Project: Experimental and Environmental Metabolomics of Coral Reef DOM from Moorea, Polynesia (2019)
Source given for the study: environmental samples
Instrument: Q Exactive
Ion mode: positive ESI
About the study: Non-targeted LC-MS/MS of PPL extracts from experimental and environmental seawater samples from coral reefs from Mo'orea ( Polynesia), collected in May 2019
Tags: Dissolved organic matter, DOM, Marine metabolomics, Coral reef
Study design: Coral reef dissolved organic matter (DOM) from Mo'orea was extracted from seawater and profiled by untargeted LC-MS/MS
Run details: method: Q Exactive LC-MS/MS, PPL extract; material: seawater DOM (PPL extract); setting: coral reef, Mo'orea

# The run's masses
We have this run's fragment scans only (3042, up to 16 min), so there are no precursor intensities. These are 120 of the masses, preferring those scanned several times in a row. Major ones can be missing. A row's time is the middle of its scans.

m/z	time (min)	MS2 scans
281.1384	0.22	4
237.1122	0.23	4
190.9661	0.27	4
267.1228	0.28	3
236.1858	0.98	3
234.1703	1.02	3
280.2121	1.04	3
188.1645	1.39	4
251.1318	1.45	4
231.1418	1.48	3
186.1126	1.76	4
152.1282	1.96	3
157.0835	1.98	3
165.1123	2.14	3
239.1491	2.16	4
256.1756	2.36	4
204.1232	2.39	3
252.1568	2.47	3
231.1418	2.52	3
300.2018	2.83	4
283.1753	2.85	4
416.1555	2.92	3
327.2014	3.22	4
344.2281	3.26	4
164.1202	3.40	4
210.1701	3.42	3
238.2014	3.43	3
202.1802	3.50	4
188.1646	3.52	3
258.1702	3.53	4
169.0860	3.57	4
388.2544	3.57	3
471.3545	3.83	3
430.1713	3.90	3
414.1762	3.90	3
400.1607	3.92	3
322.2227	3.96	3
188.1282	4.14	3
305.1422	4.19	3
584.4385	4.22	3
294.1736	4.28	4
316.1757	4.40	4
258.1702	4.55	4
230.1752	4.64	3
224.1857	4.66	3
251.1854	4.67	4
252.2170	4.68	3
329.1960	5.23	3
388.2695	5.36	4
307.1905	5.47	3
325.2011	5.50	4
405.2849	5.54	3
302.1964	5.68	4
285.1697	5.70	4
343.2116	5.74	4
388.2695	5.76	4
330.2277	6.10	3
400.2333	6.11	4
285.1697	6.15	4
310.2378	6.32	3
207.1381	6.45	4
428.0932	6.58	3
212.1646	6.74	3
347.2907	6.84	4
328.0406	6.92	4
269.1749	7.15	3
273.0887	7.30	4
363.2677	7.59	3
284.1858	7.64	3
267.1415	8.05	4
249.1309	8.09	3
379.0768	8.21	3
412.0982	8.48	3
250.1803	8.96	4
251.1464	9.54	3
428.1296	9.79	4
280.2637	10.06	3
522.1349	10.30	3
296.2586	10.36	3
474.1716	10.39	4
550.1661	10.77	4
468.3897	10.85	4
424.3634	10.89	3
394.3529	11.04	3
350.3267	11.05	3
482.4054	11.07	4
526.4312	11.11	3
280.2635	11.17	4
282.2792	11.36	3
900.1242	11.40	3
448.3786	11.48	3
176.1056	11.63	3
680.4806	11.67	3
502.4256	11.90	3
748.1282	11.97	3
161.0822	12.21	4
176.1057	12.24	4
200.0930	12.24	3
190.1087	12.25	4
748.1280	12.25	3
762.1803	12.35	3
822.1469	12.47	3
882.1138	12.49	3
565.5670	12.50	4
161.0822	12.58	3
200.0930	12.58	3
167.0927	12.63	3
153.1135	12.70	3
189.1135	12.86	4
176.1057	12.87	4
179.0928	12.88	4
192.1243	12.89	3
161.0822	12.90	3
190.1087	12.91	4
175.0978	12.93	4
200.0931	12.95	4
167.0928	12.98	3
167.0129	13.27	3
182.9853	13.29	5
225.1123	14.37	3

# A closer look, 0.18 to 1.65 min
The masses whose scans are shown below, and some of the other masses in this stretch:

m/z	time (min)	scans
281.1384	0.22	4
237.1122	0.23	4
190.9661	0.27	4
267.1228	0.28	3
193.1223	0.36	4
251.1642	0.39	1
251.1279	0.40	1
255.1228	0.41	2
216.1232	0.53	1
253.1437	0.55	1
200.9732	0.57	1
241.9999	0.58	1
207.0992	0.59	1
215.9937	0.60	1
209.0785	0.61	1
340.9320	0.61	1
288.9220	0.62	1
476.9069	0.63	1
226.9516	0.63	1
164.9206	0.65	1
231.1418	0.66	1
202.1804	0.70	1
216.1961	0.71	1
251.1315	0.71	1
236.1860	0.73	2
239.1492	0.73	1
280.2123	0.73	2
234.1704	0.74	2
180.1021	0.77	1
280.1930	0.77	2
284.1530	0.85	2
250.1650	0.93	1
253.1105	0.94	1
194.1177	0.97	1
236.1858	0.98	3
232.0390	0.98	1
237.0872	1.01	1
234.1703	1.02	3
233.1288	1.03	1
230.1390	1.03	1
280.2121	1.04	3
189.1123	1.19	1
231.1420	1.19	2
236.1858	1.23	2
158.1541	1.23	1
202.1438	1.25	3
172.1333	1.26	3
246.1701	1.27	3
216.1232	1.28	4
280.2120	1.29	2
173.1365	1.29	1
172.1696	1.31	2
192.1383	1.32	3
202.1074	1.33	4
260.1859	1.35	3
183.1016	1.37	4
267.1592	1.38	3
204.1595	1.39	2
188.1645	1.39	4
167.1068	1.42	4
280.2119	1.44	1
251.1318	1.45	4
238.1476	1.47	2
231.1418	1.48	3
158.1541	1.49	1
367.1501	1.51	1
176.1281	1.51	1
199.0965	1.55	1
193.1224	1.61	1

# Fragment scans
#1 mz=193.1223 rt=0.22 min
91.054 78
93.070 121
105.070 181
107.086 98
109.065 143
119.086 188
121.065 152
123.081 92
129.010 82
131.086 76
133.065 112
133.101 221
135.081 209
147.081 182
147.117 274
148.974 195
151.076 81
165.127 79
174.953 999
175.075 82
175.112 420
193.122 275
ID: Composition C12H17O2+; not identified further.
Annotated peaks: 91.054 = C7H7+ | 93.070 = C7H9+ | 105.070 = C8H9+ loss of C4H8O2 | 107.086 = C8H11+ loss of C4H6O2 | 109.065 = C7H9O+ loss of C5H8O | 119.086 = C9H11+ loss of C3H6O2 | 121.065 = C8H9O+ loss of C4H8O | 131.086 = C10H11+ loss of C2H6O2 | 133.065 = C9H9O+ loss of C3H8O | 135.081 = C9H11O+ loss of C3H6O | 147.081 = C10H11O+ loss of C2H6O | 147.117 = C11H15+ loss of CH2O2 | 151.076 = C9H11O2+ loss of C3H6 | 165.127 = C11H17O+ loss of CO | 175.112 = C12H15O+ loss of H2O | 193.122 = C12H17O2+ precursor

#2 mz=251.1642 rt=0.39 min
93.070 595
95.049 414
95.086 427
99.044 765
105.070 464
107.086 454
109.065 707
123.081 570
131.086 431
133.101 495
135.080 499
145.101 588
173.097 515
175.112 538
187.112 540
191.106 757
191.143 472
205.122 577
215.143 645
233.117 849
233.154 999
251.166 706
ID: Neutral losses: H2O to 233.154, 2 H2O to 215.143, C2H6O to 205.122, C2H4O2 to 191.143. Small ions: 145.101 C11H13+, 135.080 C9H11O+, 131.086 C10H11+, 109.065 C7H9O+, 107.086 C8H11+, 105.070 C8H9+, 99.044 C5H7O2+, 95.086 C7H11+, 95.049 C6H7O+, 93.070 C7H9+. Formula: undetermined. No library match.

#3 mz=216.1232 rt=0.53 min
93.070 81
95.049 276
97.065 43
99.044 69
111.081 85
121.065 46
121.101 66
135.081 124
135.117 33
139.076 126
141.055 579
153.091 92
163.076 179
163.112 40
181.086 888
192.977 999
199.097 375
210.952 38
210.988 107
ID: Ion C10H18NO4+, likely [M+NH4]+ of C10H14O4; structure open.
Annotated peaks: 93.070 = C7H9+ | 95.049 = C6H7O+ | 97.065 = C6H9O+ | 99.044 = C5H7O2+ | 111.081 = C7H11O+ | 121.065 = C8H9O+ | 135.081 = C9H11O+ | 139.076 = C8H11O2+ loss of C2H7NO2 | 141.055 = C7H9O3+ loss of C3H9NO | 153.091 = C9H13O2+ loss of CH5NO2 | 163.076 = C10H11O2+ loss of 2 H2O + NH3 | 181.086 = C10H13O3+ loss of H2O + NH3 | 199.097 = C10H15O4+ loss of NH3

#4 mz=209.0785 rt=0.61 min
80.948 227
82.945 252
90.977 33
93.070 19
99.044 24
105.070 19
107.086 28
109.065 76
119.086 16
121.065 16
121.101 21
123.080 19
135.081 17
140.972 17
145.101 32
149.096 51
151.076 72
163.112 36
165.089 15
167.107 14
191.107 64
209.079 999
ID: Tentative composition C9H14NaO4+. This ion alone may not settle the call.

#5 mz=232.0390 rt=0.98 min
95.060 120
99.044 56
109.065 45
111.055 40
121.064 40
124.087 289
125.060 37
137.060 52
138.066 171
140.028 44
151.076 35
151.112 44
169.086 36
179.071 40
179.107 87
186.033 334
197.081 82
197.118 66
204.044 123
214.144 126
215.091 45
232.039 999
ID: Ion C7H10N3O4S+, likely [M+H]+ of C7H9N3O4S; structure open. A better scan would help confirm this.
Annotated peaks: 95.060 = C5H7N2+ | 99.044 = C5H7O2+ | 111.055 = C5H7N2O+ | 121.064 = C6H7N3+• | 124.087 = C6H10N3+ | 138.066 = C6H8N3O+ loss of CH2O3S | 140.028 = C5H6N3S+ loss of C2H4O4 | 186.033 = C6H8N3O2S+ loss of CH2O2 | 204.044 = C6H10N3O3S+ loss of CO | 232.039 = C7H10N3O4S+ precursor

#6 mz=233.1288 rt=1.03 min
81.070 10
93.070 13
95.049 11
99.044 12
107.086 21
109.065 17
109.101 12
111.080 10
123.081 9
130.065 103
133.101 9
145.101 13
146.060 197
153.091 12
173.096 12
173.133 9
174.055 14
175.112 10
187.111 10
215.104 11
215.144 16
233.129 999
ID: Tentative composition C13H17N2O2+.
Annotated peaks: 81.070 = C6H9+ | 93.070 = C7H9+ | 95.049 = C6H7O+ | 99.044 = C5H7O2+ | 107.086 = C8H11+ | 109.065 = C7H9O+ | 109.101 = C8H13+ | 111.080 = C7H11O+ | 130.065 = C9H8N+ | 145.101 = C11H13+ loss of C2H4N2O2 | 146.060 = C9H8NO+ loss of C4H9NO | 153.091 = C9H13O2+ loss of C4H4N2 | 173.096 = C12H13O+ loss of CH4N2O | 174.055 = C10H8NO2+ loss of C3H9N | 175.112 = C12H15O+ loss of CH2N2O | 233.129 = C13H17N2O2+ precursor
Ranked candidates for C13H16N2O2 [M+H]+: 0.15 2-(4-methoxyphenyl)-2-morpholin-4-ylacetonitrile, COc1ccc(C(C#N)N2CCOCC2)cc1 | 0.85 none of these

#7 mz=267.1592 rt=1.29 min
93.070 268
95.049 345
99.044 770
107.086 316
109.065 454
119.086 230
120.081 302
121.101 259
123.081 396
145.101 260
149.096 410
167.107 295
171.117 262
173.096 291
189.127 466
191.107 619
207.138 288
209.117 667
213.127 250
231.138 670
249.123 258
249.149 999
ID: Level 4: C15H23O4+.
Annotated peaks: 93.070 = C7H9+ | 95.049 = C6H7O+ | 99.044 = C5H7O2+ | 107.086 = C8H11+ | 109.065 = C7H9O+ | 119.086 = C9H11+ | 145.101 = C11H13+ | 149.096 = C10H13O+ | 167.107 = C10H15O2+ | 171.117 = C13H15+ | 173.096 = C12H13O+ | 189.127 = C13H17O+ loss of C2H6O3 | 191.107 = C12H15O2+ loss of C3H8O2 | 207.138 = C13H19O2+ loss of C2H4O2 | 209.117 = C12H17O3+ loss of C3H6O | 213.127 = C15H17O+ loss of 3 H2O | 231.138 = C15H19O2+ loss of 2 H2O | 249.149 = C15H21O3+ loss of H2O

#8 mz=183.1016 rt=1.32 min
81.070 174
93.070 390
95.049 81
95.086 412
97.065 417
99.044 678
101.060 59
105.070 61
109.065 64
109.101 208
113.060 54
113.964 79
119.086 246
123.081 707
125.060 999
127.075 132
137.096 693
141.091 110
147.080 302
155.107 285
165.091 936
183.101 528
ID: Composition C10H15O3+; not identified further.
Annotated peaks: 81.070 = C6H9+ | 93.070 = C7H9+ loss of C3H6O3 | 95.049 = C6H7O+ loss of C4H8O2 | 95.086 = C7H11+ loss of C3H4O3 | 97.065 = C6H9O+ loss of C4H6O2 | 99.044 = C5H7O2+ loss of C5H8O | 101.060 = C5H9O2+ loss of C5H6O | 105.070 = C8H9+ loss of C2H6O3 | 109.065 = C7H9O+ loss of C3H6O2 | 109.101 = C8H13+ loss of C2H2O3 | 113.060 = C6H9O2+ loss of C4H6O | 119.086 = C9H11+ loss of CH2O2 + H2O | 125.060 = C7H9O2+ loss of C3H6O | 127.075 = C7H11O2+ loss of C3H4O | 137.096 = C9H13O+ loss of CH2O2 | 141.091 = C8H13O2+ loss of C2H2O | 147.080 = C10H11O+ loss of 2 H2O | 155.107 = C9H15O2+ loss of CO | 165.091 = C10H13O2+ loss of H2O | 183.101 = C10H15O3+ precursor

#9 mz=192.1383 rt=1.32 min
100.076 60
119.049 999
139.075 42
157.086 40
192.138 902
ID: Composition C12H18NO+; not identified further. Likely class: Benzene and substituted derivatives.
Annotated peaks: 100.076 = C5H10NO+ loss of C7H8 | 119.049 = C8H7O+ loss of C4H11N | 192.138 = C12H18NO+ precursor

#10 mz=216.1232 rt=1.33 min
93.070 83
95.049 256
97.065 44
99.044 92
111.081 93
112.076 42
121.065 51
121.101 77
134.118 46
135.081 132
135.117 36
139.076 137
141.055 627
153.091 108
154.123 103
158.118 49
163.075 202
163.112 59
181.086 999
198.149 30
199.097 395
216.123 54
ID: Ion C10H18NO4+, likely [M+NH4]+ of C10H14O4; structure open.
Annotated peaks: 93.070 = C7H9+ | 95.049 = C6H7O+ | 97.065 = C6H9O+ | 99.044 = C5H7O2+ | 111.081 = C7H11O+ | 121.065 = C8H9O+ | 135.081 = C9H11O+ | 139.076 = C8H11O2+ loss of C2H7NO2 | 141.055 = C7H9O3+ loss of C3H9NO | 153.091 = C9H13O2+ loss of CH5NO2 | 154.123 = C9H16NO+ loss of CH2O3 | 158.118 = C8H16NO2+ loss of C2H2O2 | 163.075 = C10H11O2+ loss of 2 H2O + NH3 | 181.086 = C10H13O3+ loss of H2O + NH3 | 199.097 = C10H15O4+ loss of NH3 | 216.123 = C10H18NO4+ precursor

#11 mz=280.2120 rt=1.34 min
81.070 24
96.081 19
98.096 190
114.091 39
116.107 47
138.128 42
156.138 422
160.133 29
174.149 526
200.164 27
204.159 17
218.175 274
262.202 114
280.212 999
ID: Ion C13H30NO5+, likely [M+H]+ of C13H29NO5; structure open.
Annotated peaks: 81.070 = C6H9+ | 98.096 = C6H12N+ | 114.091 = C6H12NO+ | 116.107 = C6H14NO+ | 138.128 = C9H16N+ | 160.133 = C8H18NO2+ | 174.149 = C9H20NO2+ | 200.164 = C11H22NO2+ | 218.175 = C11H24NO3+ loss of C2H6O2 | 262.202 = C13H28NO4+ loss of H2O | 280.212 = C13H30NO5+ precursor

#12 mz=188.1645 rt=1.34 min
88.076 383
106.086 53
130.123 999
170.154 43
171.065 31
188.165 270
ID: Ion C10H22NO2+, likely [M+H]+ of C10H21NO2; structure open.
Annotated peaks: 88.076 = C4H10NO+ | 106.086 = C4H12NO2+ loss of C6H10 | 130.123 = C7H16NO+ loss of C3H6O | 170.154 = C10H20NO+ loss of H2O | 188.165 = C10H22NO2+ precursor

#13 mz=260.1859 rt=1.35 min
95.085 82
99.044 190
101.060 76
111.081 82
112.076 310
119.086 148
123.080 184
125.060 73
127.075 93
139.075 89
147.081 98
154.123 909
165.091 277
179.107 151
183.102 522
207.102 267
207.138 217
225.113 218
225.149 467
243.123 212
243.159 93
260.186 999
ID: Composition C13H26NO4+; not identified further.
Annotated peaks: 95.085 = C7H11+ | 99.044 = C5H7O2+ | 101.060 = C5H9O2+ | 111.081 = C7H11O+ | 119.086 = C9H11+ | 125.060 = C7H9O2+ | 127.075 = C7H11O2+ | 139.075 = C8H11O2+ | 147.081 = C10H11O+ | 154.123 = C9H16NO+ | 165.091 = C10H13O2+ | 179.107 = C11H15O2+ | 183.102 = C10H15O3+ | 207.138 = C13H19O2+ loss of 2 H2O + NH3 | 225.149 = C13H21O3+ loss of H2O + NH3 | 243.159 = C13H23O4+ loss of NH3 | 260.186 = C13H26NO4+ precursor

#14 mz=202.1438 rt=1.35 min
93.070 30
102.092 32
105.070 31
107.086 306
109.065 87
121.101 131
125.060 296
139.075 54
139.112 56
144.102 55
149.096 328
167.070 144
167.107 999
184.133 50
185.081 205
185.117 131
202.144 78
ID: Composition C10H20NO3+; not identified further.
Annotated peaks: 107.086 = C8H11+ | 109.065 = C7H9O+ | 125.060 = C7H9O2+ | 139.075 = C8H11O2+ | 139.112 = C9H15O+ loss of CH5NO2 | 149.096 = C10H13O+ loss of 2 H2O + NH3 | 167.107 = C10H15O2+ loss of H2O + NH3 | 184.133 = C10H18NO2+ loss of H2O | 185.117 = C10H17O3+ loss of NH3 | 202.144 = C10H20NO3+ precursor

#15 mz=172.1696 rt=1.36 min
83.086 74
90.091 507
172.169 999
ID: Ion C10H22NO+, likely [M+H]+ of C10H21NO; structure open.
Annotated peaks: 83.086 = C6H11+ loss of C4H11NO | 90.091 = C4H12NO+ loss of C6H10 | 172.169 = C10H22NO+ precursor

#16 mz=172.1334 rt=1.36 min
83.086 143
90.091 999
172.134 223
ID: Composition C9H18NO2+; not identified further.
Annotated peaks: 83.086 = C6H11+ loss of C3H7NO2 | 90.091 = C4H12NO+ loss of C5H6O | 172.134 = C9H18NO2+ precursor

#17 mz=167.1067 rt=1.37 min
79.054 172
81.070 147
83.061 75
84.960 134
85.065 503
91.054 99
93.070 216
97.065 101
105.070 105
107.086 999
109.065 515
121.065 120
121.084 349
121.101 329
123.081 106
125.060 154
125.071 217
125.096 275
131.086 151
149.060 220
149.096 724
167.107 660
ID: Composition C10H15O2+; not identified further.
Annotated peaks: 79.054 = C6H7+ loss of C4H8O2 | 81.070 = C6H9+ loss of C4H6O2 | 85.065 = C5H9O+ loss of C5H6O | 91.054 = C7H7+ loss of C3H8O2 | 93.070 = C7H9+ loss of C3H6O2 | 97.065 = C6H9O+ loss of C4H6O | 105.070 = C8H9+ loss of C2H6O2 | 107.086 = C8H11+ loss of C2H4O2 | 109.065 = C7H9O+ loss of C3H6O | 121.065 = C8H9O+ loss of C2H6O | 125.060 = C7H9O2+ loss of C3H6 | 125.096 = C8H13O+ loss of C2H2O | 131.086 = C10H11+ loss of 2 H2O | 149.096 = C10H13O+ loss of H2O | 167.107 = C10H15O2+ precursor

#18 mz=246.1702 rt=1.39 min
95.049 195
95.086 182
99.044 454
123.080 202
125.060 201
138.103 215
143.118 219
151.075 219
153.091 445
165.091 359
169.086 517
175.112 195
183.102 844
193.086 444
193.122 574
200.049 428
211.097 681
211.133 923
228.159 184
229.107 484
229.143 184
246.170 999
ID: Ion C12H24NO4+, likely [M+NH4]+ of C12H20O4; structure open.
Annotated peaks: 95.049 = C6H7O+ | 95.086 = C7H11+ | 99.044 = C5H7O2+ | 125.060 = C7H9O2+ | 151.075 = C9H11O2+ | 153.091 = C9H13O2+ | 165.091 = C10H13O2+ | 169.086 = C9H13O3+ | 175.112 = C12H15O+ | 183.102 = C10H15O3+ | 193.122 = C12H17O2+ loss of 2 H2O + NH3 | 211.133 = C12H19O3+ loss of H2O + NH3 | 229.143 = C12H21O4+ loss of NH3 | 246.170 = C12H24NO4+ precursor

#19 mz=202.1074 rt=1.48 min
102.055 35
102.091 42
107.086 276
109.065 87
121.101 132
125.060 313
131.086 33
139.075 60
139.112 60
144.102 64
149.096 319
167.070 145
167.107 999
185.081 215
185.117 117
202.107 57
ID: Ion C9H16NO4+, likely [M+NH4]+ of C9H12O4; structure open. Much of the strong signal is not assigned to this ion.

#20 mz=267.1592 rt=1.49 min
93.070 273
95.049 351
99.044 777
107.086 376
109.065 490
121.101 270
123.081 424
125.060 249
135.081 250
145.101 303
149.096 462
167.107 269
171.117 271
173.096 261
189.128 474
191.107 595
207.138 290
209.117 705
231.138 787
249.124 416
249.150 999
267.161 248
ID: Composition C15H23O4+; not identified further.
Annotated peaks: 93.070 = C7H9+ | 95.049 = C6H7O+ | 99.044 = C5H7O2+ | 107.086 = C8H11+ | 109.065 = C7H9O+ | 125.060 = C7H9O2+ | 135.081 = C9H11O+ | 145.101 = C11H13+ | 149.096 = C10H13O+ | 167.107 = C10H15O2+ | 171.117 = C13H15+ | 173.096 = C12H13O+ | 189.128 = C13H17O+ loss of C2H6O3 | 191.107 = C12H15O2+ loss of C3H8O2 | 207.138 = C13H19O2+ loss of C2H4O2 | 209.117 = C12H17O3+ loss of C3H6O | 231.138 = C15H19O2+ loss of 2 H2O | 267.161 = C15H23O4+ precursor
Ranked candidates: 0.05 Dihydroartemisinin, CC1CCC2C(C)C(O)OC3OC4(C)CCC1C32OO4 as [M+H-H2O]+ | 0.05 CC1=COC2OC3(C)CCC4C(C)CCC1C24OO3 as [M+H]+ | 0.90 none of these

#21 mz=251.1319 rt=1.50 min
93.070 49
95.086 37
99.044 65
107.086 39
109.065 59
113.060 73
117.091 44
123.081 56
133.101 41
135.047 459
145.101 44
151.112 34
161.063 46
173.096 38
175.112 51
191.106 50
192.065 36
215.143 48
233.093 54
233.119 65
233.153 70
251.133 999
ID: Small ions: 145.101 C11H13+, 117.091 C6H13O2+, 107.086 C8H11+, 95.086 C7H11+, 93.070 C7H9+. Formula: undetermined. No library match.

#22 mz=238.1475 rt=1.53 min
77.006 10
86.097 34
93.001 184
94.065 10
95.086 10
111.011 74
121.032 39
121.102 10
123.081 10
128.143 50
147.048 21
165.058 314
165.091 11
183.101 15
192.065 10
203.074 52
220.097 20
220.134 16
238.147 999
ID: Reads as calcium adduct ion (CaC12H24NO+).

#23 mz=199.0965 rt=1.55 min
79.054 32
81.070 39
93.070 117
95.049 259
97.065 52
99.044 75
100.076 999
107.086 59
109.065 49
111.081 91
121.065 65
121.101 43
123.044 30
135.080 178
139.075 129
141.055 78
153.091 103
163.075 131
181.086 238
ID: Ion C10H15O4+, likely [M+H]+ of C10H14O4; structure open.
Annotated peaks: 93.070 = C7H9+ | 95.049 = C6H7O+ | 97.065 = C6H9O+ | 99.044 = C5H7O2+ | 107.086 = C8H11+ loss of C2H4O4 | 109.065 = C7H9O+ loss of C3H6O3 | 111.081 = C7H11O+ loss of C3H4O3 | 121.065 = C8H9O+ loss of C2H6O3 | 135.080 = C9H11O+ loss of CH2O2 + H2O | 139.075 = C8H11O2+ loss of C2H4O2 | 141.055 = C7H9O3+ loss of C3H6O | 153.091 = C9H13O2+ loss of CH2O2 | 163.075 = C10H11O2+ loss of 2 H2O | 181.086 = C10H13O3+ loss of H2O

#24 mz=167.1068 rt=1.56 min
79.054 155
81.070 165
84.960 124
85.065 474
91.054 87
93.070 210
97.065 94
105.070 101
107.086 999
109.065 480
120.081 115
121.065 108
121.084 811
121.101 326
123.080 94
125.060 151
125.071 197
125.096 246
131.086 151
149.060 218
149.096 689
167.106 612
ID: Neutral losses: H2O to 149.096, C2H2O to 125.096, C3H6 to 125.060, C2H4O2 to 107.086. Small ions: 149.096 C10H13O+, 125.096 C8H13O+, 125.071 C6H9N2O+, 125.060 C7H9O2+, 121.065 C8H9O+, 120.081 C8H10N+, 109.065 C7H9O+, 107.086 C8H11+, 105.070 C8H9+, 97.065 C6H9O+, 93.070 C7H9+, 91.054 C7H7+, 85.065 C5H9O+, 81.070 C6H9+, 79.054 C6H7+. Formula: undetermined. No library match.

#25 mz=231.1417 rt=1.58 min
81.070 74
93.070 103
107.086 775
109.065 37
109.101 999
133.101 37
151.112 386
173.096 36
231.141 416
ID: Tentative composition C12H23O2S+. This spectrum alone may not be enough to confirm it.
Annotated peaks: 81.070 = C6H9+ | 93.070 = C7H9+ | 107.086 = C8H11+ | 109.101 = C8H13+ | 151.112 = C10H15O+ | 231.141 = C12H23O2S+ precursor

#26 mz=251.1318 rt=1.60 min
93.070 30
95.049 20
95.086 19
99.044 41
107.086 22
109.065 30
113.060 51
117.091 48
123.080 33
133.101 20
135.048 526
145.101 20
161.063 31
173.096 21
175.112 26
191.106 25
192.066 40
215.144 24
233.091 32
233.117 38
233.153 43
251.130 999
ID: Small ions: 117.091 C6H13O2+, 93.070 C7H9+. Formula: undetermined. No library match.

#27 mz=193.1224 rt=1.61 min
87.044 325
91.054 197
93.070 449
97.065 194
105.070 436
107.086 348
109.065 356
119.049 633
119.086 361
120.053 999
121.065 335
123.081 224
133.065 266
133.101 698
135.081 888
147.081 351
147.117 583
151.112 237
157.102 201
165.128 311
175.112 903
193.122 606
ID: Composition C12H17O2+; not identified further.
Annotated peaks: 87.044 = C4H7O2+ | 91.054 = C7H7+ | 93.070 = C7H9+ | 97.065 = C6H9O+ loss of C6H8O | 105.070 = C8H9+ loss of C4H8O2 | 107.086 = C8H11+ loss of C4H6O2 | 109.065 = C7H9O+ loss of C5H8O | 119.049 = C8H7O+ loss of C4H10O | 119.086 = C9H11+ loss of C3H6O2 | 121.065 = C8H9O+ loss of C4H8O | 133.065 = C9H9O+ loss of C3H8O | 135.081 = C9H11O+ loss of C3H6O | 147.081 = C10H11O+ loss of C2H6O | 147.117 = C11H15+ loss of CH2O2 | 151.112 = C10H15O+ loss of C2H2O | 157.102 = C12H13+ loss of 2 H2O | 165.128 = C11H17O+ loss of CO | 175.112 = C12H15O+ loss of H2O | 193.122 = C12H17O2+ precursor

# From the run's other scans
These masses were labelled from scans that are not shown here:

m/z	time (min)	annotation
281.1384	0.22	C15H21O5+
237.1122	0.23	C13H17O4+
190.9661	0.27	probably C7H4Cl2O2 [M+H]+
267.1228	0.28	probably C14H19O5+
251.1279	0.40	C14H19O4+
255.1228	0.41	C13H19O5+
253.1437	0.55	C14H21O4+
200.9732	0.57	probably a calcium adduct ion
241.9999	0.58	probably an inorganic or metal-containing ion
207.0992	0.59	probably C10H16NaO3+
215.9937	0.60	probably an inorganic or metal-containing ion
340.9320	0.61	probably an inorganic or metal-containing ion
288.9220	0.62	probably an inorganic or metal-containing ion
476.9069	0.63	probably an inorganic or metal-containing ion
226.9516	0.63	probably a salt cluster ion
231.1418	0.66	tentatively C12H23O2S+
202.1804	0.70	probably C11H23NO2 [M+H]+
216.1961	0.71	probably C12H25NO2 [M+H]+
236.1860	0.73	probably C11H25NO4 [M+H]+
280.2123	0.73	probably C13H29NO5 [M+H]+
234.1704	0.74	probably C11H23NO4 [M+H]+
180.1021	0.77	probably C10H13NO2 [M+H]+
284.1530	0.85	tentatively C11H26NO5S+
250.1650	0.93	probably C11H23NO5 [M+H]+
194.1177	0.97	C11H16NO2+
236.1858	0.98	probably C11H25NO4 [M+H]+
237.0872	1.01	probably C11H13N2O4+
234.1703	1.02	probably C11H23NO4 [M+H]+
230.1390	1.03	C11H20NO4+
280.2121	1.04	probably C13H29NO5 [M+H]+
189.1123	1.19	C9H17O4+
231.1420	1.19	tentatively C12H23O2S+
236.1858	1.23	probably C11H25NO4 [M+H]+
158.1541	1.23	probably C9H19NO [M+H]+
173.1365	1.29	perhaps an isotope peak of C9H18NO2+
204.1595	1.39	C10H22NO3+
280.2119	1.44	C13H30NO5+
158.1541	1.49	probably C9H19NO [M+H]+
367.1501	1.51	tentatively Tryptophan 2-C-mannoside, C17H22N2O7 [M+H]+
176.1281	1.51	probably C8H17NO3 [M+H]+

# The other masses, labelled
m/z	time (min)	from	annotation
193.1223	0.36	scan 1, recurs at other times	C12H17O2+ (perhaps background, or a peak's tail)
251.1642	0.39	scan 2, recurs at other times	unassigned (perhaps background, or a peak's tail)
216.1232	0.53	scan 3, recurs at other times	probably C10H14O4 [M+NH4]+ (perhaps background, or a peak's tail)
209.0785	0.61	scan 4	tentatively C9H14NaO4+
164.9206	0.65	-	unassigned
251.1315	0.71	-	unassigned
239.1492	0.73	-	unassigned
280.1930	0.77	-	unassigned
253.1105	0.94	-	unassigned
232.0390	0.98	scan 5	probably C7H9N3O4S [M+H]+
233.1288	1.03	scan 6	tentatively C13H17N2O2+
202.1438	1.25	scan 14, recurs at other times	C10H20NO3+ (perhaps background, or a peak's tail)
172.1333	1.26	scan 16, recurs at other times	C9H18NO2+ (perhaps background, or a peak's tail)
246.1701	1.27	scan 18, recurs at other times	probably C12H20O4 [M+NH4]+ (perhaps background, or a peak's tail)
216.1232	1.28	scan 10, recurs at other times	probably C10H14O4 [M+NH4]+ (perhaps background, or a peak's tail)
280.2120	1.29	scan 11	probably C13H29NO5 [M+H]+
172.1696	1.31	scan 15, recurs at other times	probably C10H21NO [M+H]+ (perhaps background, or a peak's tail)
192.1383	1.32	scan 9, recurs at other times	C12H18NO+ (perhaps background, or a peak's tail)
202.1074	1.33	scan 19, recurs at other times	probably C9H12O4 [M+NH4]+ (the spectrum may be mixed) (perhaps background, or a peak's tail)
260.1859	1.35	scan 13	C13H26NO4+
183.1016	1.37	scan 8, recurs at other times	C10H15O3+ (perhaps background, or a peak's tail)
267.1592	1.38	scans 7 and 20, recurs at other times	C15H23O4+ (perhaps background, or a peak's tail)
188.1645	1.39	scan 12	probably C10H21NO2 [M+H]+
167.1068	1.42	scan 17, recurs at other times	C10H15O2+ (perhaps background, or a peak's tail)
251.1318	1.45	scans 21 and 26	unassigned
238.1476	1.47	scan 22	probably a calcium adduct ion
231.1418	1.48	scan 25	tentatively C12H23O2S+
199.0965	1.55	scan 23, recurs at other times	probably C10H14O4 [M+H]+ (perhaps background, or a peak's tail)
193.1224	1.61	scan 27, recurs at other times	C12H17O2+ (perhaps background, or a peak's tail)